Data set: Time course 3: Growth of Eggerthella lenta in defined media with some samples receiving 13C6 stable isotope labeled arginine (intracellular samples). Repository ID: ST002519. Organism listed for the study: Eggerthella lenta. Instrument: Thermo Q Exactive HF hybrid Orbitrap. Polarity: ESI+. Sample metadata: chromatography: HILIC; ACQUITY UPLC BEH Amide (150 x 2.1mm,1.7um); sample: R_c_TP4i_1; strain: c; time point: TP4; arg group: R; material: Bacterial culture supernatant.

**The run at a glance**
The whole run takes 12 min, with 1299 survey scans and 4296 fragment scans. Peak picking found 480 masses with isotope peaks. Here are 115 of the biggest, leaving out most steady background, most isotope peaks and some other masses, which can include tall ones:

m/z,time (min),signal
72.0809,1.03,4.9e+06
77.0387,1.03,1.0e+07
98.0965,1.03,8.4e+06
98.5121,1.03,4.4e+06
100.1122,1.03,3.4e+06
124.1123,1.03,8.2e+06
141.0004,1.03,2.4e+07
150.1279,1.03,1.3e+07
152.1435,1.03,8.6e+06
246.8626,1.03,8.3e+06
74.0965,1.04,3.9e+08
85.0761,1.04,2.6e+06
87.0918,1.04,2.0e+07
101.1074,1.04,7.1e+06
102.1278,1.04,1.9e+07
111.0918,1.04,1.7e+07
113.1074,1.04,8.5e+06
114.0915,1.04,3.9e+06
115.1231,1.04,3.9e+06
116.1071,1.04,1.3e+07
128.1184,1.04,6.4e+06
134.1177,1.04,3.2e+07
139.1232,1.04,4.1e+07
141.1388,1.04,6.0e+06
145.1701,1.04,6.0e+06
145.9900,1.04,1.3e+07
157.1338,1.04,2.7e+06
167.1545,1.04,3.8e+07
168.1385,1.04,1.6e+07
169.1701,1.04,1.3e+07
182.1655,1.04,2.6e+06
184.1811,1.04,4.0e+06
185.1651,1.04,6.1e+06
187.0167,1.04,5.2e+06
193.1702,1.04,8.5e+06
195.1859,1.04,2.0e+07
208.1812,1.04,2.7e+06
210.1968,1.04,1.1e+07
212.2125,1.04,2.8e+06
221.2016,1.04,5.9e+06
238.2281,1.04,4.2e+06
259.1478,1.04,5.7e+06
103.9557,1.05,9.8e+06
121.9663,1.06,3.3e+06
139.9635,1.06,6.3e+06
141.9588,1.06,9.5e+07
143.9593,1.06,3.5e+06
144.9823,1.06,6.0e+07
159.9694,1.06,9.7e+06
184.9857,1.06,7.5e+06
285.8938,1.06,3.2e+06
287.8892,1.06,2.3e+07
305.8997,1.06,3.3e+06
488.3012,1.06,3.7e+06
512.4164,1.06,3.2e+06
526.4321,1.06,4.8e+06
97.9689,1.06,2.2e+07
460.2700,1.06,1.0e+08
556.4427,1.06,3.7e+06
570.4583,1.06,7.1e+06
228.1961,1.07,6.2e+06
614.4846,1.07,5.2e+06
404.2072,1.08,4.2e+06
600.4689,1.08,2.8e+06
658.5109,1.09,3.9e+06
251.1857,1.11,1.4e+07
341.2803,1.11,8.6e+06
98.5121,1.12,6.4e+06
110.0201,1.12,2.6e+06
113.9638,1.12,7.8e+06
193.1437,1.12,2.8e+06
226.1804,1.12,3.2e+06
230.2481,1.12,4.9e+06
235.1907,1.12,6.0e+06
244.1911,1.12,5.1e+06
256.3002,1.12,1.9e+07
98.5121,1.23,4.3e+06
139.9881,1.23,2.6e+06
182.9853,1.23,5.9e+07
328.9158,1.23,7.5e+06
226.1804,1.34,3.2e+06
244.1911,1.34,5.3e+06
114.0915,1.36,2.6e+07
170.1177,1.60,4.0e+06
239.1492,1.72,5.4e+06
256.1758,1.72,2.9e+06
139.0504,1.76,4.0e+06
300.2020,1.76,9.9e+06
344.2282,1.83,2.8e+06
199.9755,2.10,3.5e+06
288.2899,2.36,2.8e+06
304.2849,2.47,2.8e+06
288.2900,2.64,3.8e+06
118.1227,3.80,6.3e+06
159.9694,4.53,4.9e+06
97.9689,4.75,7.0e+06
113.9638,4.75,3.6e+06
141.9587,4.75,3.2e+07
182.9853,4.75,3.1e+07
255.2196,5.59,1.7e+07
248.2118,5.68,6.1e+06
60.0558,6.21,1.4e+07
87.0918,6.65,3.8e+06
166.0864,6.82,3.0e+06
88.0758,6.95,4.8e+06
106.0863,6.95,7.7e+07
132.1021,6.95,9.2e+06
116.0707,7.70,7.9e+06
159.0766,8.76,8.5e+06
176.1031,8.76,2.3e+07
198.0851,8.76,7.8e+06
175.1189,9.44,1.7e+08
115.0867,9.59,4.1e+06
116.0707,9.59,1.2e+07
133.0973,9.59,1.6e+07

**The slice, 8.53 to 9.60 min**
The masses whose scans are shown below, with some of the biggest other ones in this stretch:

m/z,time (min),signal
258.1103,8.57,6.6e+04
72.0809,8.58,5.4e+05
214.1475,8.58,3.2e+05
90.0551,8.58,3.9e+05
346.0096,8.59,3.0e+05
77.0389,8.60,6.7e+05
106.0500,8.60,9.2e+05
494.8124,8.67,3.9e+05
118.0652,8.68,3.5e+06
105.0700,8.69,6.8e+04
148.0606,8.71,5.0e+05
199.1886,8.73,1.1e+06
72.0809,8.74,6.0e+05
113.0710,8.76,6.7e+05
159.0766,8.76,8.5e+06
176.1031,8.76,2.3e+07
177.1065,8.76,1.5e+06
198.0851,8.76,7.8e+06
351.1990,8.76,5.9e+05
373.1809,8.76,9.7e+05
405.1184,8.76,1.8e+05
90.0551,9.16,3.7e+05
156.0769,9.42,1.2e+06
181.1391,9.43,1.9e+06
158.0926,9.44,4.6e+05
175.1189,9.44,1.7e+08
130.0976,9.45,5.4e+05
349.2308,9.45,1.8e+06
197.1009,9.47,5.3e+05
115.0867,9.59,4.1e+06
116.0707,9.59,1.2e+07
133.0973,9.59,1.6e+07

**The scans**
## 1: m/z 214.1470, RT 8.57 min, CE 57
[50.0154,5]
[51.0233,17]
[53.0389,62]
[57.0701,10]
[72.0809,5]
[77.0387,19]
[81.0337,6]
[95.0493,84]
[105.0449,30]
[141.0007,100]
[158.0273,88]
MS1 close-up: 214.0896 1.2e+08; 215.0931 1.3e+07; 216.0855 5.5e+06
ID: Unassigned. The spectrum may be mixed.

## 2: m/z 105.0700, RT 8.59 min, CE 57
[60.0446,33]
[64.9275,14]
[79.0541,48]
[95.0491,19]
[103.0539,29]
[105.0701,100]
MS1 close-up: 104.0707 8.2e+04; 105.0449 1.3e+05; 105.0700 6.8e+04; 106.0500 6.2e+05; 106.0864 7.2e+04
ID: The ion is C8H9+. The spectrum may be mixed.

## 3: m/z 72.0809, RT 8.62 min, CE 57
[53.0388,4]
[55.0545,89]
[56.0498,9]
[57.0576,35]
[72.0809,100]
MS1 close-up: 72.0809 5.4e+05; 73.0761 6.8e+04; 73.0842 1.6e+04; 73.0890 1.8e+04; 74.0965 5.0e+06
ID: C4H10N+; most likely C4H9N as [M+H]+. No structure assigned.
Chance of each structure: Pyrrolidine, C1CCNC1 as [M+H]+, p=42% | 1-amino-2-methylpropan-2-ol, CC(C)(O)CN as [M+H-H2O]+, p=5% | something else, p=53%
Peak formulas, by exact mass: 72.0809: C4H10N+ precursor | 56.0498: C3H6N+ (CH4 lost) | 55.0545: C4H7+ (NH3 lost)

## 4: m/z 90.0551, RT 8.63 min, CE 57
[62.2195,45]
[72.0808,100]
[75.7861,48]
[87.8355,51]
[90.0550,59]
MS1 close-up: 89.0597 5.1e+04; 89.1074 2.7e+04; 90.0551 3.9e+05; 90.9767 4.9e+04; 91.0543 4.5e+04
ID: The ion is C3H8NO2+. A better scan would help confirm this. Some main peaks are unassigned, so the spectrum may be mixed.

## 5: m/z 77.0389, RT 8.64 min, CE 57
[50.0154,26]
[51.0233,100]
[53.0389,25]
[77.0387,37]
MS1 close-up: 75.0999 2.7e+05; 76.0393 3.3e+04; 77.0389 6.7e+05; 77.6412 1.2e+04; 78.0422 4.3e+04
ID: The ion is C6H5+. Possibly formed in the source.
Peak formulas, by exact mass: 77.0387: C6H5+ precursor | 51.0233: C4H3+ (C2H2 lost) | 50.0154: C4H2+•

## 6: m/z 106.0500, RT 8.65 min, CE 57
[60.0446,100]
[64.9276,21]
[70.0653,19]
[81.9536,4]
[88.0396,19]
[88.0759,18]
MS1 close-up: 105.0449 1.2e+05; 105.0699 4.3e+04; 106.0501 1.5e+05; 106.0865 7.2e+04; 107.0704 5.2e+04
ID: [M+H]+ of C3H7NO3, probably SERINE, NC(CO)C(=O)O. Likely class: Carboxylic acids and derivatives. A better scan would help confirm this.
Chance of each structure for C3H7NO3 [M+H]+: SERINE, NC(CO)C(=O)O, p=79% | something else, p=21%
Peak formulas, by exact mass: 88.0396: C3H6NO2+ (H2O lost) | 60.0446: C2H6NO+ (CH2O2 lost)

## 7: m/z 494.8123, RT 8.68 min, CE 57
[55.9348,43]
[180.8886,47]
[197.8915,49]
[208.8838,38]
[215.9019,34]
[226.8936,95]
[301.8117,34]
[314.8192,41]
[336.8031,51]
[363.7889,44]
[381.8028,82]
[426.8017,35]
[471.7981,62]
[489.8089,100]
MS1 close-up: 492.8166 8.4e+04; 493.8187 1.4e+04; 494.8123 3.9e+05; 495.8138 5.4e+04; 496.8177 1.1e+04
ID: Reads as inorganic or metal-containing ion.

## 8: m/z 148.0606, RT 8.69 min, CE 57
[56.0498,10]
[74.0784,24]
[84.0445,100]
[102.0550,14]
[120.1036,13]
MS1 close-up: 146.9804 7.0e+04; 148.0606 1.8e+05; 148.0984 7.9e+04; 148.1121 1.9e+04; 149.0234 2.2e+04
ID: C5H10NO4+; most likely C5H9NO4 as [M+H]+. No structure assigned. Likely class: Carboxylic acids and derivatives.
Chance of each structure for C5H9NO4 [M+H]+: glutamic acid, NC(CCC(=O)O)C(=O)O, p=48% | 4-Hydroxyglutamate semialdehyde, NC(CC(O)C=O)C(=O)O, p=4% | something else, p=48%
Peak formulas, by exact mass: 102.0550: C4H8NO2+ (CH2O2 lost) | 84.0445: C4H6NO+ (CH2O2 + H2O lost) | 56.0498: C3H6N+ (C2H4O4 lost)

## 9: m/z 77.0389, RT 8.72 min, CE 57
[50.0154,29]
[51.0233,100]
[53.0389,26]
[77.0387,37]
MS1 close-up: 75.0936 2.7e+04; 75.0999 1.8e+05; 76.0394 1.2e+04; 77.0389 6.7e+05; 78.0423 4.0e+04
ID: The ion is C6H5+. Possibly formed in the source.
Peak formulas, by exact mass: 77.0387: C6H5+ precursor | 51.0233: C4H3+ (C2H2 lost) | 50.0154: C4H2+•

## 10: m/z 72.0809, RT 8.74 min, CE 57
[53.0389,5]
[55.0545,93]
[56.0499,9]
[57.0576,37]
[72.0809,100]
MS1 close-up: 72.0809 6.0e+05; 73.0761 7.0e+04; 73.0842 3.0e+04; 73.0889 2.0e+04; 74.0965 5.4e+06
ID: C4H10N+; most likely C4H9N as [M+H]+. No structure assigned.
Chance of each structure: Pyrrolidine, C1CCNC1 as [M+H]+, p=42% | 1-amino-2-methylpropan-2-ol, CC(C)(O)CN as [M+H-H2O]+, p=5% | something else, p=53%
Peak formulas, by exact mass: 72.0809: C4H10N+ precursor | 56.0499: C3H6N+ (CH4 lost) | 55.0545: C4H7+ (NH3 lost)

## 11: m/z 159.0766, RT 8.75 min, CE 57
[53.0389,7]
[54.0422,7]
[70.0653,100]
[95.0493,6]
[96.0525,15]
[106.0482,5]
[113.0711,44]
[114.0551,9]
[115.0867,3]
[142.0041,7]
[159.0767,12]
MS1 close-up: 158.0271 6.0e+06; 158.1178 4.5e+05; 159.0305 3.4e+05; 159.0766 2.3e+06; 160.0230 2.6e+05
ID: The ion is C6H11N2O3+. Likely class: Carboxylic acids and derivatives.
Peak formulas, by exact mass: 159.0767: C6H11N2O3+ precursor | 114.0551: C5H8NO2+ (CH3NO lost) | 113.0711: C5H9N2O+ (CH2O2 lost) | 70.0653: C4H8N+ (C2H3NO3 lost) | 53.0389: C4H5+

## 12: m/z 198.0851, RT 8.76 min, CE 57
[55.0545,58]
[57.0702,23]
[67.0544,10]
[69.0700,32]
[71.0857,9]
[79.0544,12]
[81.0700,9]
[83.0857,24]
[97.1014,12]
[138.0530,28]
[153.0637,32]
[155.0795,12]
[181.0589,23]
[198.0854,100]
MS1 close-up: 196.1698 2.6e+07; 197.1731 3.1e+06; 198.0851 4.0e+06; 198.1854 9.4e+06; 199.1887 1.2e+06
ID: [M+Na]+ of C6H13N3O3, probably Citrulline, NC(=O)NCCCC(N)C(=O)O. Likely class: Carboxylic acids and derivatives. The spectrum may be mixed.
Chance of each structure for C6H13N3O3 [M+Na]+: Citrulline, NC(=O)NCCCC(N)C(=O)O, p=86% | something else, p=14%
Peak formulas, by exact mass: 198.0854: C6H13N3NaO3+ precursor | 181.0589: C6H10N2NaO3+ (NH3 lost) | 155.0795: C5H12N2NaO2+ (HNCO lost) | 153.0637: C5H10N2NaO2+ (CH3NO lost) | 138.0530: C5H9NNaO2+ (CH4N2O lost) | 71.0857: C5H11+ | 69.0700: C5H9+ | 67.0544: C5H7+ | 57.0702: C4H9+ | 55.0545: C4H7+

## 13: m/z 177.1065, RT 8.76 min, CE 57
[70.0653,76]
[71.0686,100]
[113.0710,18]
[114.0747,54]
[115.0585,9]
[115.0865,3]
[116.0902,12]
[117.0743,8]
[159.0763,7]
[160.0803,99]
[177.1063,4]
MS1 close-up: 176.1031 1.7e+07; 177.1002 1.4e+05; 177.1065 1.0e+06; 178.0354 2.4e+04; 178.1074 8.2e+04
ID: The ion is C6H14N3O3+. What was isolated is the M+1 isotope of that ion.

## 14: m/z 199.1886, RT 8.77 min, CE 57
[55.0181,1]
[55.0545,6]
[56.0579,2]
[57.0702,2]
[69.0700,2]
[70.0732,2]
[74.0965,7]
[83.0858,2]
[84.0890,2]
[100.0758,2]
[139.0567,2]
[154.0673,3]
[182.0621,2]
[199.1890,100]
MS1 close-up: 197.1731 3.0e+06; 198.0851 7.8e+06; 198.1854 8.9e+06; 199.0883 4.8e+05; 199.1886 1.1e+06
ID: [M+H]+ of C12H23NO; best candidate, uncertain: Azacyclotridecan-2-one, O=C1CCCCCCCCCCCN1. What was isolated is the M+1 isotope of that ion.

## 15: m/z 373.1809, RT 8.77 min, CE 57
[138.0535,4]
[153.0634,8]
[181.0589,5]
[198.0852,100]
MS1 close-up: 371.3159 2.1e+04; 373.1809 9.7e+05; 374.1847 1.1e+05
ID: Appears at about the same time as scan 12, and together they fit one molecule, C6H13N3O3, as [M+Na]+ there and [2M+Na]+ here. That would make the ion C12H26N6NaO6+.
Peak formulas, by exact mass: 198.0852: C6H13N3NaO3+ | 181.0589: C6H10N2NaO3+ | 153.0634: C5H10N2NaO2+

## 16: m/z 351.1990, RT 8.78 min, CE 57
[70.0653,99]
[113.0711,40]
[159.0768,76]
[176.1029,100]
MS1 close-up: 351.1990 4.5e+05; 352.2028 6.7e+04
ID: Elutes with scan 12, and the two masses fit one molecule, C6H13N3O3, as [M+Na]+ there and [2M+H]+ here. The ion is then C12H27N6O6+.
Peak formulas, by exact mass: 176.1029: C6H14N3O3+ | 159.0768: C6H11N2O3+ | 113.0711: C5H9N2O+ | 70.0653: C4H8N+

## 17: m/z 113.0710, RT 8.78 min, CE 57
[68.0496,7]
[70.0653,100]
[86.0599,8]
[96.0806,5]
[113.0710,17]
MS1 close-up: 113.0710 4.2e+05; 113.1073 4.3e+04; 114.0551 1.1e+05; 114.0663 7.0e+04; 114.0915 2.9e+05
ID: Elutes with scan 11, which has this ion among its fragments, so it may be a piece broken off in the ion source. Without that clue: The ion is C5H9N2O+. Possibly formed in the source.
Peak formulas, by exact mass: 113.0710: C5H9N2O+ precursor | 86.0599: C4H8NO+ (HCN lost) | 70.0653: C4H8N+ (HNCO lost) | 68.0496: C4H6N+ (CH3NO lost)

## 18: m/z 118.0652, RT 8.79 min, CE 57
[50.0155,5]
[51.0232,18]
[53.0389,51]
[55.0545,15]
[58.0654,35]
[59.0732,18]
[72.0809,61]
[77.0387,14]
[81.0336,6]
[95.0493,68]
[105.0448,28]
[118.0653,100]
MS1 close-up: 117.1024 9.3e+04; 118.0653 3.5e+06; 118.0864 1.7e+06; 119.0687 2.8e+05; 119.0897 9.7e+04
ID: The ion is C8H8N+.

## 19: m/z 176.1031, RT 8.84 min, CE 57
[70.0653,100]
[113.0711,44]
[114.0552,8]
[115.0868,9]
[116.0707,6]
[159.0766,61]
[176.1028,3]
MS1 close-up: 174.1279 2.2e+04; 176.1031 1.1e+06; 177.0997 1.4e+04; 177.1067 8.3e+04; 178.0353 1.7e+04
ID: Appears at about the same time as scan 12, and together they fit one molecule, C6H13N3O3, as [M+Na]+ there and [M+H]+ here. Neutral formula C6H13N3O3 ([M+H]+); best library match Citrulline, SMILES NC(=O)NCCCC(N)C(=O)O. Class: Organic acids and derivatives > Carboxylic acids and derivatives.
Peak formulas, by exact mass: 176.1028: C6H14N3O3+ precursor | 159.0766: C6H11N2O3+ (NH3 lost) | 116.0707: C5H10NO2+ (piece *CCCC(N)C(=O)O) | 115.0868: C5H11N2O+ (CH3NO2 lost) | 114.0552: C5H8NO2+ (CH6N2O lost) | 113.0711: C5H9N2O+ (CH5NO2 lost) | 70.0653: C4H8N+

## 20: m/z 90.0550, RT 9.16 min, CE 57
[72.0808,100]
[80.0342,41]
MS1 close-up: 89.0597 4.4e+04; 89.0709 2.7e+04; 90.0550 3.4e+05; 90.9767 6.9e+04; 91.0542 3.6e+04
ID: Tentative composition C3H8NO2+. A better scan would help confirm this. Some main peaks are unassigned, so the spectrum may be mixed.

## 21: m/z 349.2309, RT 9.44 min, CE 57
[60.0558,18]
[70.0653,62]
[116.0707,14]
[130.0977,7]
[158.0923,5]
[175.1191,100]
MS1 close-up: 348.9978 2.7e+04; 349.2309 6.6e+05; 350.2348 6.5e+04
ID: The ion is C12H29N8O4+. Likely class: Carboxylic acids and derivatives.
Peak formulas, by exact mass: 175.1191: C6H15N4O2+ | 158.0923: C6H12N3O2+ | 130.0977: C5H12N3O+ | 116.0707: C5H10NO2+ | 70.0653: C4H8N+

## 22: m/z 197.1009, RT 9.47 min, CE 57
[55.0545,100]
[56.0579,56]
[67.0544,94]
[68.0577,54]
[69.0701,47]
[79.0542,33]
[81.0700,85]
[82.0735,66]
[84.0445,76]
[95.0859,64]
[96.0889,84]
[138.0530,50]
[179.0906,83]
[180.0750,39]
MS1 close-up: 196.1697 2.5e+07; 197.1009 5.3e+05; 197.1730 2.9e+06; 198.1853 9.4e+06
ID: [M+Na]+ of C6H14N4O2; best candidate, uncertain: Arginine, NC(N)=NCCCC(N)C(=O)O. Another ion of the same compound would help confirm this. The spectrum may be mixed.
Peak formulas, by exact mass: 180.0750: C6H11N3NaO2+ (NH3 lost) | 179.0906: C6H12N4NaO+ (H2O lost) | 138.0530: C5H9NNaO2+ (CH5N3 lost) | 84.0445: C4H6NO+ | 55.0545: C4H7+

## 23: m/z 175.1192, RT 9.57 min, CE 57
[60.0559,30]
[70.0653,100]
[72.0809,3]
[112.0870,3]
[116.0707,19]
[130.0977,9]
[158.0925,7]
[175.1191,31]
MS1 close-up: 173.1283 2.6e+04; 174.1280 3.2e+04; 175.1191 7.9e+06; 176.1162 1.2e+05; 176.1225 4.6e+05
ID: Elutes with scan 22, and together they fit one molecule, C6H14N4O2, as [M+Na]+ there and [M+H]+ here. [M+H]+ of Arginine (C6H14N4O2); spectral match. N=C(N)NCCCC(N)C(=O)O.
Peak formulas, by exact mass: 175.1191: C6H15N4O2+ precursor | 158.0925: C6H12N3O2+ (NH3 lost) | 130.0977: C5H12N3O+ (CH3NO lost) | 116.0707: C5H10NO2+ (piece *CCCC(N)C(=O)O) | 112.0870: C5H10N3+ (CH5NO2 lost) | 72.0809: C4H10N+ | 70.0653: C4H8N+

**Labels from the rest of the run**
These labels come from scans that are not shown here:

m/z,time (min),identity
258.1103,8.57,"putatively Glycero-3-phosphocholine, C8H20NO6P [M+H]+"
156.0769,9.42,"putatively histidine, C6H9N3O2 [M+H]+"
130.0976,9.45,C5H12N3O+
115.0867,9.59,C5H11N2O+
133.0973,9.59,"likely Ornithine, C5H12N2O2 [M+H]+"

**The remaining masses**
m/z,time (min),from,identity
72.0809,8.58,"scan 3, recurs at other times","probably C4H9N [M+H]+ (perhaps background, or a peak's tail)"
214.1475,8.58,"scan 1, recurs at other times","unassigned (perhaps background, or a peak's tail)"
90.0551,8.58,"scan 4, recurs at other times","probably C3H8NO2+ (the spectrum may be mixed) (perhaps background, or a peak's tail)"
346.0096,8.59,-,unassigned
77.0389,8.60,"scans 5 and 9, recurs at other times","C6H5+ (perhaps background, or a peak's tail)"
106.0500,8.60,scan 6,"likely SERINE, C3H7NO3 [M+H]+"
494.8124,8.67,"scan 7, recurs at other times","probably an inorganic or metal-containing ion (perhaps background, or a peak's tail)"
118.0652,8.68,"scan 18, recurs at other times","probably C8H8N+ (perhaps background, or a peak's tail)"
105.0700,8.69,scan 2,probably C8H9+ (the spectrum may be mixed)
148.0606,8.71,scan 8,probably C5H9NO4 [M+H]+
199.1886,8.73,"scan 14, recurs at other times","perhaps an isotope peak of C12H24NO+ (perhaps background, or a peak's tail)"
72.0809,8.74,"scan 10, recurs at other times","probably C4H9N [M+H]+ (perhaps background, or a peak's tail)"
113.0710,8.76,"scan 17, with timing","C5H9N2O+, probably an in-source fragment of the molecule that gives 176.1031 (putatively Citrulline)"
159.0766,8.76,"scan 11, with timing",probably [M+H-NH3]+ of the molecule that gives 176.1031 (putatively Citrulline)
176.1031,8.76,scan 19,"putatively Citrulline, C6H13N3O3 [M+H]+"
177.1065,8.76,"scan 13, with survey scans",probably an isotope peak of 176.1031
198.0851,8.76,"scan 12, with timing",probably [M+Na]+ of the molecule that gives 176.1031 (putatively Citrulline)
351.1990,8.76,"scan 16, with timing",probably [2M+H]+ of the molecule that gives 176.1031 (putatively Citrulline)
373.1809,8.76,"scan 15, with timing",probably [2M+Na]+ of the molecule that gives 176.1031 (putatively Citrulline)
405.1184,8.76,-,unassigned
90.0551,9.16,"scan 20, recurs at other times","tentatively C3H8NO2+ (the spectrum may be mixed) (perhaps background, or a peak's tail)"
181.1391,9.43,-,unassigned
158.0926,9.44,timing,probably [M+H-NH3]+ of the molecule that gives 175.1189 (putatively Arginine)
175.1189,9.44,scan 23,"putatively Arginine, C6H14N4O2 [M+H]+"
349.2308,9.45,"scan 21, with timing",probably [2M+H]+ of the molecule that gives 175.1189 (putatively Arginine)
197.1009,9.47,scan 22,"tentatively Arginine, C6H14N4O2 [M+Na]+ (the spectrum may be mixed)"
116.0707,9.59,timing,probably [M+H-NH3]+ of the molecule that gives 133.0973 (likely Ornithine)

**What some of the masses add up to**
- At 8.76 min, 6 masses probably come from one molecule, putatively Citrulline (C6H13N3O3): 176.1031 [M+H]+, 198.0851 [M+Na]+, 351.1990 [2M+H]+, 373.1809 [2M+Na]+, 159.0766 [M+H-NH3]+ and 113.0710 fragment.
- At 9.44 min, 3 masses probably come from one molecule, putatively Arginine (C6H14N4O2): 175.1189 [M+H]+, 349.2308 [2M+H]+ and 158.0926 [M+H-NH3]+.
- At 9.59 min, 2 masses probably come from one molecule, likely Ornithine (C5H12N2O2): 133.0973 [M+H]+ and 116.0707 [M+H-NH3]+.